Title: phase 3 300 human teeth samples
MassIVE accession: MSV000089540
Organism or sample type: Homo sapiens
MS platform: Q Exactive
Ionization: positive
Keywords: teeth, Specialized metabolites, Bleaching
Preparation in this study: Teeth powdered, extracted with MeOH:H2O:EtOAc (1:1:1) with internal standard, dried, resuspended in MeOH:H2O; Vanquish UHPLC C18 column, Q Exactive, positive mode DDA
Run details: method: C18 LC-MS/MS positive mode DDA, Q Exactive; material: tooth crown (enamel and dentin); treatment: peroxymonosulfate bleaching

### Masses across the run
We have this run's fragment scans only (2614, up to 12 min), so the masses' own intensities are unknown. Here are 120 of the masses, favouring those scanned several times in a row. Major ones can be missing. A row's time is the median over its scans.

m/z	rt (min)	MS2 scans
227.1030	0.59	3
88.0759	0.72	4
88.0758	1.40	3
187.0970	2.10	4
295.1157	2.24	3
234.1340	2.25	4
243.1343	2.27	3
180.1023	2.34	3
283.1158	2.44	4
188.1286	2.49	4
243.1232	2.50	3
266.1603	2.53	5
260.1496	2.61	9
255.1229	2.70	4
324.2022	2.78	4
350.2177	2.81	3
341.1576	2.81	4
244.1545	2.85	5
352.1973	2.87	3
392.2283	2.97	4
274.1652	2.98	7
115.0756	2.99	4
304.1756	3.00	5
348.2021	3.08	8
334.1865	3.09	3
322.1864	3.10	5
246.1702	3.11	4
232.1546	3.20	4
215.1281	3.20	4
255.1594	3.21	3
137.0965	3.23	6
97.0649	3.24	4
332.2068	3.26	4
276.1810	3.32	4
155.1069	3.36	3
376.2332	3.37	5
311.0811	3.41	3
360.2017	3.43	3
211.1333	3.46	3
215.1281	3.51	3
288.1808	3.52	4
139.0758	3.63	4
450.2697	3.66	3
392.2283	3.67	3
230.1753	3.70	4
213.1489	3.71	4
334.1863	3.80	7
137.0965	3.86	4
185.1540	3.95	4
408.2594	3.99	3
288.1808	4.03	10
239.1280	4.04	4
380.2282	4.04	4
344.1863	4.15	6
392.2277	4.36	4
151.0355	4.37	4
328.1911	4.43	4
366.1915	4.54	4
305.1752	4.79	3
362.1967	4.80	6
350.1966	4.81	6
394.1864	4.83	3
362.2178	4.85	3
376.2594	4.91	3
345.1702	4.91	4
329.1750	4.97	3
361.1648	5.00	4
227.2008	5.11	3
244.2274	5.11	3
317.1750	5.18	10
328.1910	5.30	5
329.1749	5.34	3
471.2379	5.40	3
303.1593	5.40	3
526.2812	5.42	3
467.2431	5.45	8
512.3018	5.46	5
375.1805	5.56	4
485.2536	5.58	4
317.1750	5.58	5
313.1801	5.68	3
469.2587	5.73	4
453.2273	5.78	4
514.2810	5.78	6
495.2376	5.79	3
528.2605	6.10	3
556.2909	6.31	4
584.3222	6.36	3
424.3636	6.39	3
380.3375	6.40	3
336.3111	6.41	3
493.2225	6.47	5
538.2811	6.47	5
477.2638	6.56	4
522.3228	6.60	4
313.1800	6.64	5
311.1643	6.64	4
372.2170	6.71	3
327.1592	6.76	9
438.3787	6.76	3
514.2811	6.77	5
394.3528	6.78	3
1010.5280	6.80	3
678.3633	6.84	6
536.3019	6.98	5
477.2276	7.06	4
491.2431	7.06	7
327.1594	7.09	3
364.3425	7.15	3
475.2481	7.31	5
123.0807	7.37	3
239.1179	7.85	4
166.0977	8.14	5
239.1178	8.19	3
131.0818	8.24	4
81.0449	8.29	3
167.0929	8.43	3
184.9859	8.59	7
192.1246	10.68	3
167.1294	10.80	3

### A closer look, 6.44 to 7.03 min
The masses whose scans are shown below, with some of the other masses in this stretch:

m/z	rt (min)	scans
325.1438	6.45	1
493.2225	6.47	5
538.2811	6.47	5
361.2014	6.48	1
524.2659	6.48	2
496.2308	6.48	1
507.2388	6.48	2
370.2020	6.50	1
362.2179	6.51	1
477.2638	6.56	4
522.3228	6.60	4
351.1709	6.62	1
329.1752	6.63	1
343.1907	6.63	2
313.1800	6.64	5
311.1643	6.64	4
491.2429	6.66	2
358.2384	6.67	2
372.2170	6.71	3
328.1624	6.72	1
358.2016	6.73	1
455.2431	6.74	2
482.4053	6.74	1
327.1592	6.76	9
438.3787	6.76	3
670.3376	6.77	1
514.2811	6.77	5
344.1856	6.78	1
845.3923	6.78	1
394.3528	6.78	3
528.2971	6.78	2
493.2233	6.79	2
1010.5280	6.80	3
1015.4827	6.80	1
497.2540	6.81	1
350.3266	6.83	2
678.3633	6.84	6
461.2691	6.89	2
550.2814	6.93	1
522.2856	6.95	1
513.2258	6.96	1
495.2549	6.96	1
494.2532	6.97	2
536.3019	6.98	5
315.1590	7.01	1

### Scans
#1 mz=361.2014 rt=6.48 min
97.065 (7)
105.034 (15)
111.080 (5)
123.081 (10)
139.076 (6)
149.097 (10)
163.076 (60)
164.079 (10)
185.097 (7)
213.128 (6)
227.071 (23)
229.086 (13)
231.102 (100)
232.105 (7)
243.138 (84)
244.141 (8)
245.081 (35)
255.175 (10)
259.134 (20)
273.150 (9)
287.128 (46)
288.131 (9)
Likely formula C21H28O5 ([M+H]+, ion C21H29O5+). Confidence 0.94.
Peak assignments:
97.065: C6H9O+
105.034: C7H5O+
111.080: C7H11O+
139.076: C8H11O2+
149.097: C10H13O+
163.076: C10H11O2+
185.097: C13H13O+
213.128: C15H17O+
229.086: C14H13O3+
231.102: C14H15O3+
243.138: C16H19O2+
245.081: C14H13O4+
255.175: C18H23O+
259.134: C16H19O3+
273.150: C17H21O3+
287.128: C17H19O4+

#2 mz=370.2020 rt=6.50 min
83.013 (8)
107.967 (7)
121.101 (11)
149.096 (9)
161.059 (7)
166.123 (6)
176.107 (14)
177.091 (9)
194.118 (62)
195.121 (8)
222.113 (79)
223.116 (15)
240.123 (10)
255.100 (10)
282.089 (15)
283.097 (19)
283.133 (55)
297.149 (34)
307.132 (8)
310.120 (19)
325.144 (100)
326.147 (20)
Best ion formula, uncertain: C22H28NO4+. Confidence 0.57.
Peak assignments:
83.013: C4H3O2+
121.101: C9H13+
149.096: C10H13O+
161.059: C10H9O2+
166.123: C10H16NO+
176.107: C11H14NO+
177.091: C11H13O2+
194.118: C11H16NO2+
222.113: C12H16NO3+
240.123: C12H18NO4+
282.089: C17H14O4+•
283.097: C17H15O4+
283.133: C18H19O3+
297.149: C19H21O3+
310.120: C19H18O4+•
325.144: C20H21O4+

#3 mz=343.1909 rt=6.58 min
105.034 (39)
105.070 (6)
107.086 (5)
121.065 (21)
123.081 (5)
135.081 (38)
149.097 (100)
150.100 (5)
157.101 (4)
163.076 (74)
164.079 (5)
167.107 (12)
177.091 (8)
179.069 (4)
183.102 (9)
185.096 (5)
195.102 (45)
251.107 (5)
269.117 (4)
Likely formula C21H26O4 ([M+H]+, ion C21H27O4+). Confidence 0.94.
Peak assignments:
105.034: C7H5O+
105.070: C8H9+
107.086: C8H11+
121.065: C8H9O+
135.081: C9H11O+
149.097: C10H13O+
157.101: C12H13+
163.076: C10H11O2+
167.107: C10H15O2+
177.091: C11H13O2+
183.102: C10H15O3+
185.096: C13H13O+
195.102: C11H15O3+
269.117: C17H17O3+
Structure candidates, most likely first:
0.15 Cinerin ii, CC=CCC1=C(C)C(OC(=O)C2C(C=C(C)C(=O)OC)C2(C)C)CC1=O as [M+H-H2O]+
0.07 Trichoether B, CC=CC=CC=C(C=O)C(OCc1c(O)cccc1CCC)C(C)=O as [M+H]+
0.78 not listed

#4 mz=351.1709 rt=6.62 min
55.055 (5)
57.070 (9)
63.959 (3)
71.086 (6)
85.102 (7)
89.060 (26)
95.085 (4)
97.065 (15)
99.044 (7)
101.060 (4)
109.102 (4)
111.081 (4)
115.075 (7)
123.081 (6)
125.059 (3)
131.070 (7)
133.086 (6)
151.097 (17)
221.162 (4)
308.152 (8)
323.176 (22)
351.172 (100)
Best ion formula, uncertain: C21H23N2O3+. Confidence 0.66.
Peak assignments:
55.055: C4H7+
57.070: C4H9+
71.086: C5H11+
85.102: C6H13+
95.085: C7H11+
97.065: C6H9O+
99.044: C5H7O2+
101.060: C5H9O2+
109.102: C8H13+
111.081: C7H11O+
115.075: C6H11O2+
131.070: C6H11O3+
323.176: C20H23N2O2+
351.172: C21H23N2O3+ precursor

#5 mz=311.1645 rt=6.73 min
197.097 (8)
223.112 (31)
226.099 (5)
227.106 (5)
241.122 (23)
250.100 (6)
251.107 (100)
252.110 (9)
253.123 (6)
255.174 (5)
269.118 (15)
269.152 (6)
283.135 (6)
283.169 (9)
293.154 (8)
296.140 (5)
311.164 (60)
Composition C20H23O3+; not identified further. Confidence 1.00.
Peak assignments:
197.097: C14H13O+
223.112: C16H15O+
227.106: C15H15O2+
241.122: C16H17O2+
251.107: C17H15O2+
253.123: C17H17O2+
255.174: C18H23O+
269.118: C17H17O3+
293.154: C20H21O2+
311.164: C20H23O3+ precursor

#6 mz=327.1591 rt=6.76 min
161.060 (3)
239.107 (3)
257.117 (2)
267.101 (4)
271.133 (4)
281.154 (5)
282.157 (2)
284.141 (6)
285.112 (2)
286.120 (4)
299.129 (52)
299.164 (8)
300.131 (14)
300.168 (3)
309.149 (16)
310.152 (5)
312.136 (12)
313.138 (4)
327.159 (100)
Composition C20H23O4+; not identified further. Confidence 1.00.
Peak assignments:
161.060: C10H9O2+
239.107: C16H15O2+
257.117: C16H17O3+
271.133: C17H19O3+
281.154: C19H21O2+
284.141: C18H20O3+•
299.129: C18H19O4+
299.164: C19H23O3+
309.149: C20H21O3+
312.136: C19H20O4+•
327.159: C20H23O4+ precursor

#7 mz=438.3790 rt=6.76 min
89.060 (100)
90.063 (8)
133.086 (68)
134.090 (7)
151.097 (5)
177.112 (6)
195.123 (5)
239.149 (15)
Likely formula C23H48O6 ([M+NH4]+, ion C23H52NO6+). Confidence 0.90.
Peak assignments:
151.097: C6H15O4+
195.123: C8H19O5+
239.149: C10H23O6+
Structure candidates for C23H48O6 [M+NH4]+, most likely first:
0.13 2-[2-[2-[2-(2-tridecoxyethoxy)ethoxy]ethoxy]ethoxy]ethanol, CCCCCCCCCCCCCOCCOCCOCCOCCOCCO
0.08 CCCCCCCCCCCC(C)OCCOCCOCCOCCOCCO (in silico)
0.03 CCCCCCCC(CCCCC)OCCOCCOCCOCCOCCO
0.76 not listed

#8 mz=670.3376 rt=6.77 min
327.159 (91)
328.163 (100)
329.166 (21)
Best ion formula, uncertain: C40H48NO8+. This ion alone may not settle the call. Some main peaks are unassigned, so the spectrum may be mixed.

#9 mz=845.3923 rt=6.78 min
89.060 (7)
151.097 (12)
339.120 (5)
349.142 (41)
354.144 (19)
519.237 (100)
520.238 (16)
Low-mass fragments fit 151.097 C6H15O4+, 89.060 C4H9O2+.

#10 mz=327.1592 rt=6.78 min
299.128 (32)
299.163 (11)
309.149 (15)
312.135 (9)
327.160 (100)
Likely formula C20H22O4 ([M+H]+, ion C20H23O4+). Confidence 0.91.
Peak assignments:
299.128: C18H19O4+
309.149: C20H21O3+
312.135: C19H20O4+•
327.160: C20H23O4+ precursor
Structure candidates for C20H22O4 [M+H]+, most likely first:
0.11 Uncinatone, CC1=C(C)C2=CC(=O)c3c(O)c4c(c(O)c3C2(C)CC1)OC(C)C4
0.89 not listed

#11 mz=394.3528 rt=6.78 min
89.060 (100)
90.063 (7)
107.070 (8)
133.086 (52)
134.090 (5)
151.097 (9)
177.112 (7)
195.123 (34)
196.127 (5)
Likely formula C21H44O5 ([M+NH4]+, ion C21H48NO5+). Confidence 0.98. Likely class: Organooxygen compounds.
Peak assignments:
107.070: C4H11O3+
151.097: C6H15O4+
195.123: C8H19O5+
Structure candidates for C21H44O5 [M+NH4]+, most likely first:
0.13 2-[2-[2-(2-tridecoxyethoxy)ethoxy]ethoxy]ethanol, CCCCCCCCCCCCCOCCOCCOCCOCCO
0.06 2-[2-[2-(2-tridecan-7-yloxyethoxy)ethoxy]ethoxy]ethanol, CCCCCCC(CCCCCC)OCCOCCOCCOCCO
0.04 CCCCCCCCCCCC(C)OCCOCCOCCOCCO (in silico)
0.77 not listed

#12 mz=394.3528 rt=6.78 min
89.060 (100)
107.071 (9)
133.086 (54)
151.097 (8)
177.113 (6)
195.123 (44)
Likely formula C21H44O5 ([M+NH4]+, ion C21H48NO5+). Confidence 0.98. Likely class: Organooxygen compounds.
Peak assignments:
107.071: C4H11O3+
151.097: C6H15O4+
195.123: C8H19O5+
Structure candidates for C21H44O5 [M+NH4]+, most likely first:
0.13 2-[2-[2-(2-tridecoxyethoxy)ethoxy]ethoxy]ethanol, CCCCCCCCCCCCCOCCOCCOCCOCCO
0.06 2-[2-[2-(2-tridecan-7-yloxyethoxy)ethoxy]ethoxy]ethanol, CCCCCCC(CCCCCC)OCCOCCOCCOCCO
0.04 CCCCCCCCCCCC(C)OCCOCCOCCOCCO (in silico)
0.77 not listed

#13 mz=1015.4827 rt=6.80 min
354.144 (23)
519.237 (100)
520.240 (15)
Best ion formula, uncertain: C58H72NaO14+. Confidence 0.79.
Peak assignments:
354.144: C19H23NaO5+•
519.237: C29H36NaO7+

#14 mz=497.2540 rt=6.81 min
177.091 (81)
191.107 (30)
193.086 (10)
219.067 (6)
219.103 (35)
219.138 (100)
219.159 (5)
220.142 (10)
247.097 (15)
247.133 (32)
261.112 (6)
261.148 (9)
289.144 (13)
Best ion formula, uncertain: C29H37O7+. This ion alone may not settle the call. Confidence 0.60.
Peak assignments:
177.091: C11H13O2+
191.107: C12H15O2+
193.086: C11H13O3+
219.138: C14H19O2+
219.159: C11H23O4+
247.097: C14H15O4+
247.133: C15H19O3+
261.112: C15H17O4+
261.148: C16H21O3+
289.144: C17H21O4+

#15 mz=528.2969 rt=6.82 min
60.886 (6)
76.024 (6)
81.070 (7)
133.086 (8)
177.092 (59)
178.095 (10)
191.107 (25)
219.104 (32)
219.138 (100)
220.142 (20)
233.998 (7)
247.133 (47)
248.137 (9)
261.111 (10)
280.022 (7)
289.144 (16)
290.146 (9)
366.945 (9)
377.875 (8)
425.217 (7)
Low-mass fragments fit 133.086 C6H13O3+, 81.070 C6H9+.

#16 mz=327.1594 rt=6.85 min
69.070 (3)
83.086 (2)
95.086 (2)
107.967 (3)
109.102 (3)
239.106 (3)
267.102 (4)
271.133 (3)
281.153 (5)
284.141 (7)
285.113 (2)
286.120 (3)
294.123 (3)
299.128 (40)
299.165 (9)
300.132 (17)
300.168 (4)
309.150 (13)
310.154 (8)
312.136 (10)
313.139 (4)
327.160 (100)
Likely formula C20H22O4 ([M+H]+, ion C20H23O4+). Confidence 0.95.
Peak assignments:
69.070: C5H9+
83.086: C6H11+
95.086: C7H11+
109.102: C8H13+
239.106: C16H15O2+
267.102: C17H15O3+
271.133: C17H19O3+
284.141: C18H20O3+•
285.113: C17H17O4+
299.128: C18H19O4+
299.165: C19H23O3+
309.150: C20H21O3+
312.136: C19H20O4+•
327.160: C20H23O4+ precursor

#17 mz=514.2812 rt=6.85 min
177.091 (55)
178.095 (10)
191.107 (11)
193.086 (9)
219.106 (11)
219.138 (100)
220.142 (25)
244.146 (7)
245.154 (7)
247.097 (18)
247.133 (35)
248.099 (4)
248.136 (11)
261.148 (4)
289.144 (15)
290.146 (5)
Tentatively C=C(C)C(=O)OCCOCCOc1ccc(C(C)(C)c2ccc(OCCOC(=O)C(=C)C)cc2)cc1 or a related isomer (C29H36O7, [M+NH4]+). A better scan would help confirm this. Confidence 0.62.
Peak assignments:
177.091: C11H13O2+
191.107: C12H15O2+
193.086: C11H13O3+
219.106: C16H13N+•
219.138: C14H19O2+
245.154: C16H21O2+
247.097: C14H15O4+
247.133: C15H19O3+
261.148: C16H21O3+
289.144: C17H21O4+
Structure candidates for C29H36O7 [M+NH4]+, most likely first:
0.28 C=C(C)C(=O)OCCOCCOc1ccc(C(C)(C)c2ccc(OCCOC(=O)C(=C)C)cc2)cc1
0.72 not listed

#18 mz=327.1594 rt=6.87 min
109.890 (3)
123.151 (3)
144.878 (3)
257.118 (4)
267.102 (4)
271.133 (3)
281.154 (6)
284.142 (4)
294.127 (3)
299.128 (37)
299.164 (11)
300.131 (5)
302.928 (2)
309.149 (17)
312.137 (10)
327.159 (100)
Composition C20H23O4+; not identified further. Confidence 1.00.
Peak assignments:
257.118: C16H17O3+
267.102: C17H15O3+
271.133: C17H19O3+
281.154: C19H21O2+
284.142: C18H20O3+•
299.128: C18H19O4+
299.164: C19H23O3+
309.149: C20H21O3+
312.137: C19H20O4+•
327.159: C20H23O4+ precursor

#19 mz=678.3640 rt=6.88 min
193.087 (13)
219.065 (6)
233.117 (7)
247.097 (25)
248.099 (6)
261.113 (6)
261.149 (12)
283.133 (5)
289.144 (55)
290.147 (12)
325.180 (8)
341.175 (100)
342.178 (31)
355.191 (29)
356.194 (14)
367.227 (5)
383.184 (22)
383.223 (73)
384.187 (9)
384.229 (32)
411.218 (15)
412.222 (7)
Best ion formula, uncertain: C39H52NO9+. Confidence 0.55.
Peak assignments:
193.087: C11H13O3+
219.065: C12H11O4+
233.117: C14H17O3+
247.097: C14H15O4+
261.113: C15H17O4+
261.149: C16H21O3+
283.133: C18H19O3+
289.144: C17H21O4+
325.180: C21H25O3+
341.175: C21H25O4+
355.191: C22H27O4+
367.227: C24H31O3+
383.223: C24H31O4+
411.218: C25H31O5+

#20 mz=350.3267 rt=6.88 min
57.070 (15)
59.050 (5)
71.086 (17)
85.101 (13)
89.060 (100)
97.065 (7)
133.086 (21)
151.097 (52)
Tentatively 2-[2-(2-tridecoxyethoxy)ethoxy]ethanol, CCCCCCCCCCCCCOCCOCCOCCO or a related isomer (C19H40O4, [M+NH4]+). Confidence 0.57.
Peak assignments:
57.070: C4H9+
59.050: C3H7O+
71.086: C5H11+
85.101: C6H13+
97.065: C6H9O+
151.097: C6H15O4+

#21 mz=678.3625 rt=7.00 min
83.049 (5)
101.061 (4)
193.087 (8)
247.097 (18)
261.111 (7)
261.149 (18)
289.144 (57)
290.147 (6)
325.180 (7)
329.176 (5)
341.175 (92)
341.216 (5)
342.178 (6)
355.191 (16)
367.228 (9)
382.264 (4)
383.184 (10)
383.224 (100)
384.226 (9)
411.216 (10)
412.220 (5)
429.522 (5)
Best ion formula, uncertain: C39H52NO9+. Confidence 0.55.
Peak assignments:
83.049: C5H7O+
101.061: C5H9O2+
193.087: C11H13O3+
247.097: C14H15O4+
261.149: C16H21O3+
289.144: C17H21O4+
325.180: C21H25O3+
329.176: C20H25O4+
341.175: C21H25O4+
355.191: C22H27O4+
367.228: C24H31O3+
383.224: C24H31O4+

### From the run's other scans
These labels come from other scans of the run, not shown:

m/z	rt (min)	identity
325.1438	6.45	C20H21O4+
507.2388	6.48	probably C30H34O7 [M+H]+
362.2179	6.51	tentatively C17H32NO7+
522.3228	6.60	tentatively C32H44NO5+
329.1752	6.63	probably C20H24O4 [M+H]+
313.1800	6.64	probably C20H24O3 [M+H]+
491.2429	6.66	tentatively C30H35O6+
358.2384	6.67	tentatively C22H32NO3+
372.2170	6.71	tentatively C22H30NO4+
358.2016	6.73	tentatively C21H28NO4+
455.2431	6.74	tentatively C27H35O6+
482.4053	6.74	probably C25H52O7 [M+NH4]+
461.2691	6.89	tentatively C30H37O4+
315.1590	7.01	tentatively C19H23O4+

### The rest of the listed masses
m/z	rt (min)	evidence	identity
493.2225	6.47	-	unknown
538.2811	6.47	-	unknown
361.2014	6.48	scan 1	probably C21H28O5 [M+H]+
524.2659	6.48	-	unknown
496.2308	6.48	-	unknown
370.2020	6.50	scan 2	tentatively C22H28NO4+
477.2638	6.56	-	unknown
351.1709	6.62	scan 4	tentatively C21H23N2O3+
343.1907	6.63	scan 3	probably C21H26O4 [M+H]+
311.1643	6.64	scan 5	C20H23O3+
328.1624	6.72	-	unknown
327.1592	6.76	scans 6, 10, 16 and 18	probably C20H22O4 [M+H]+
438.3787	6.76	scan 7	probably C23H48O6 [M+NH4]+
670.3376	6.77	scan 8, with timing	probably [2M+NH4]+ of the molecule that gives 327.1592 (C20H22O4)
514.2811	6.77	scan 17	tentatively C=C(C)C(=O)OCCOCCOc1ccc(C(C)(C)c2ccc(OCCOC(=O)C(=C)C)cc2)cc1 or an isomer, C29H36O7 [M+NH4]+, usually a lab contaminant
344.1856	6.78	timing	probably [M+NH4]+ of the molecule that gives 327.1592 (C20H22O4)
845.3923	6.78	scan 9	unknown
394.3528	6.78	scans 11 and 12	probably C21H44O5 [M+NH4]+
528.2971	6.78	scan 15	unknown
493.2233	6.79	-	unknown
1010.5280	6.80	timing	probably [2M+NH4]+ of the molecule that gives 514.2811 (C29H36O7), usually a lab contaminant
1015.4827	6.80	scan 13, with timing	probably [2M+Na]+ of the molecule that gives 514.2811 (C29H36O7), usually a lab contaminant
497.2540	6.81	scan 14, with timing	probably [M+H]+ of the molecule that gives 514.2811 (C29H36O7), usually a lab contaminant
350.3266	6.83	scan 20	tentatively 2-[2-(2-tridecoxyethoxy)ethoxy]ethanol or an isomer, C19H40O4 [M+NH4]+, usually a lab contaminant
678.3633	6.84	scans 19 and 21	tentatively C39H52NO9+
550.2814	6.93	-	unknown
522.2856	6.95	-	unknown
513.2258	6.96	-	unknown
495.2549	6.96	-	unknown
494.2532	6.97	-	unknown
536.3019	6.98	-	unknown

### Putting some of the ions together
- At 6.76 min, 3 masses probably come from one molecule, C20H22O4: 327.1592 [M+H]+, 344.1856 [M+NH4]+ and 670.3376 [2M+NH4]+.
- At 6.77 min, 4 masses probably come from one molecule, tentatively C=C(C)C(=O)OCCOCCOc1ccc(C(C)(C)c2ccc(OCCOC(=O)C(=C)C)cc2)cc1 or an isomer (C29H36O7), usually a lab contaminant: 514.2811 [M+NH4]+, 497.2540 [M+H]+, 1015.4827 [2M+Na]+ and 1010.5280 [2M+NH4]+.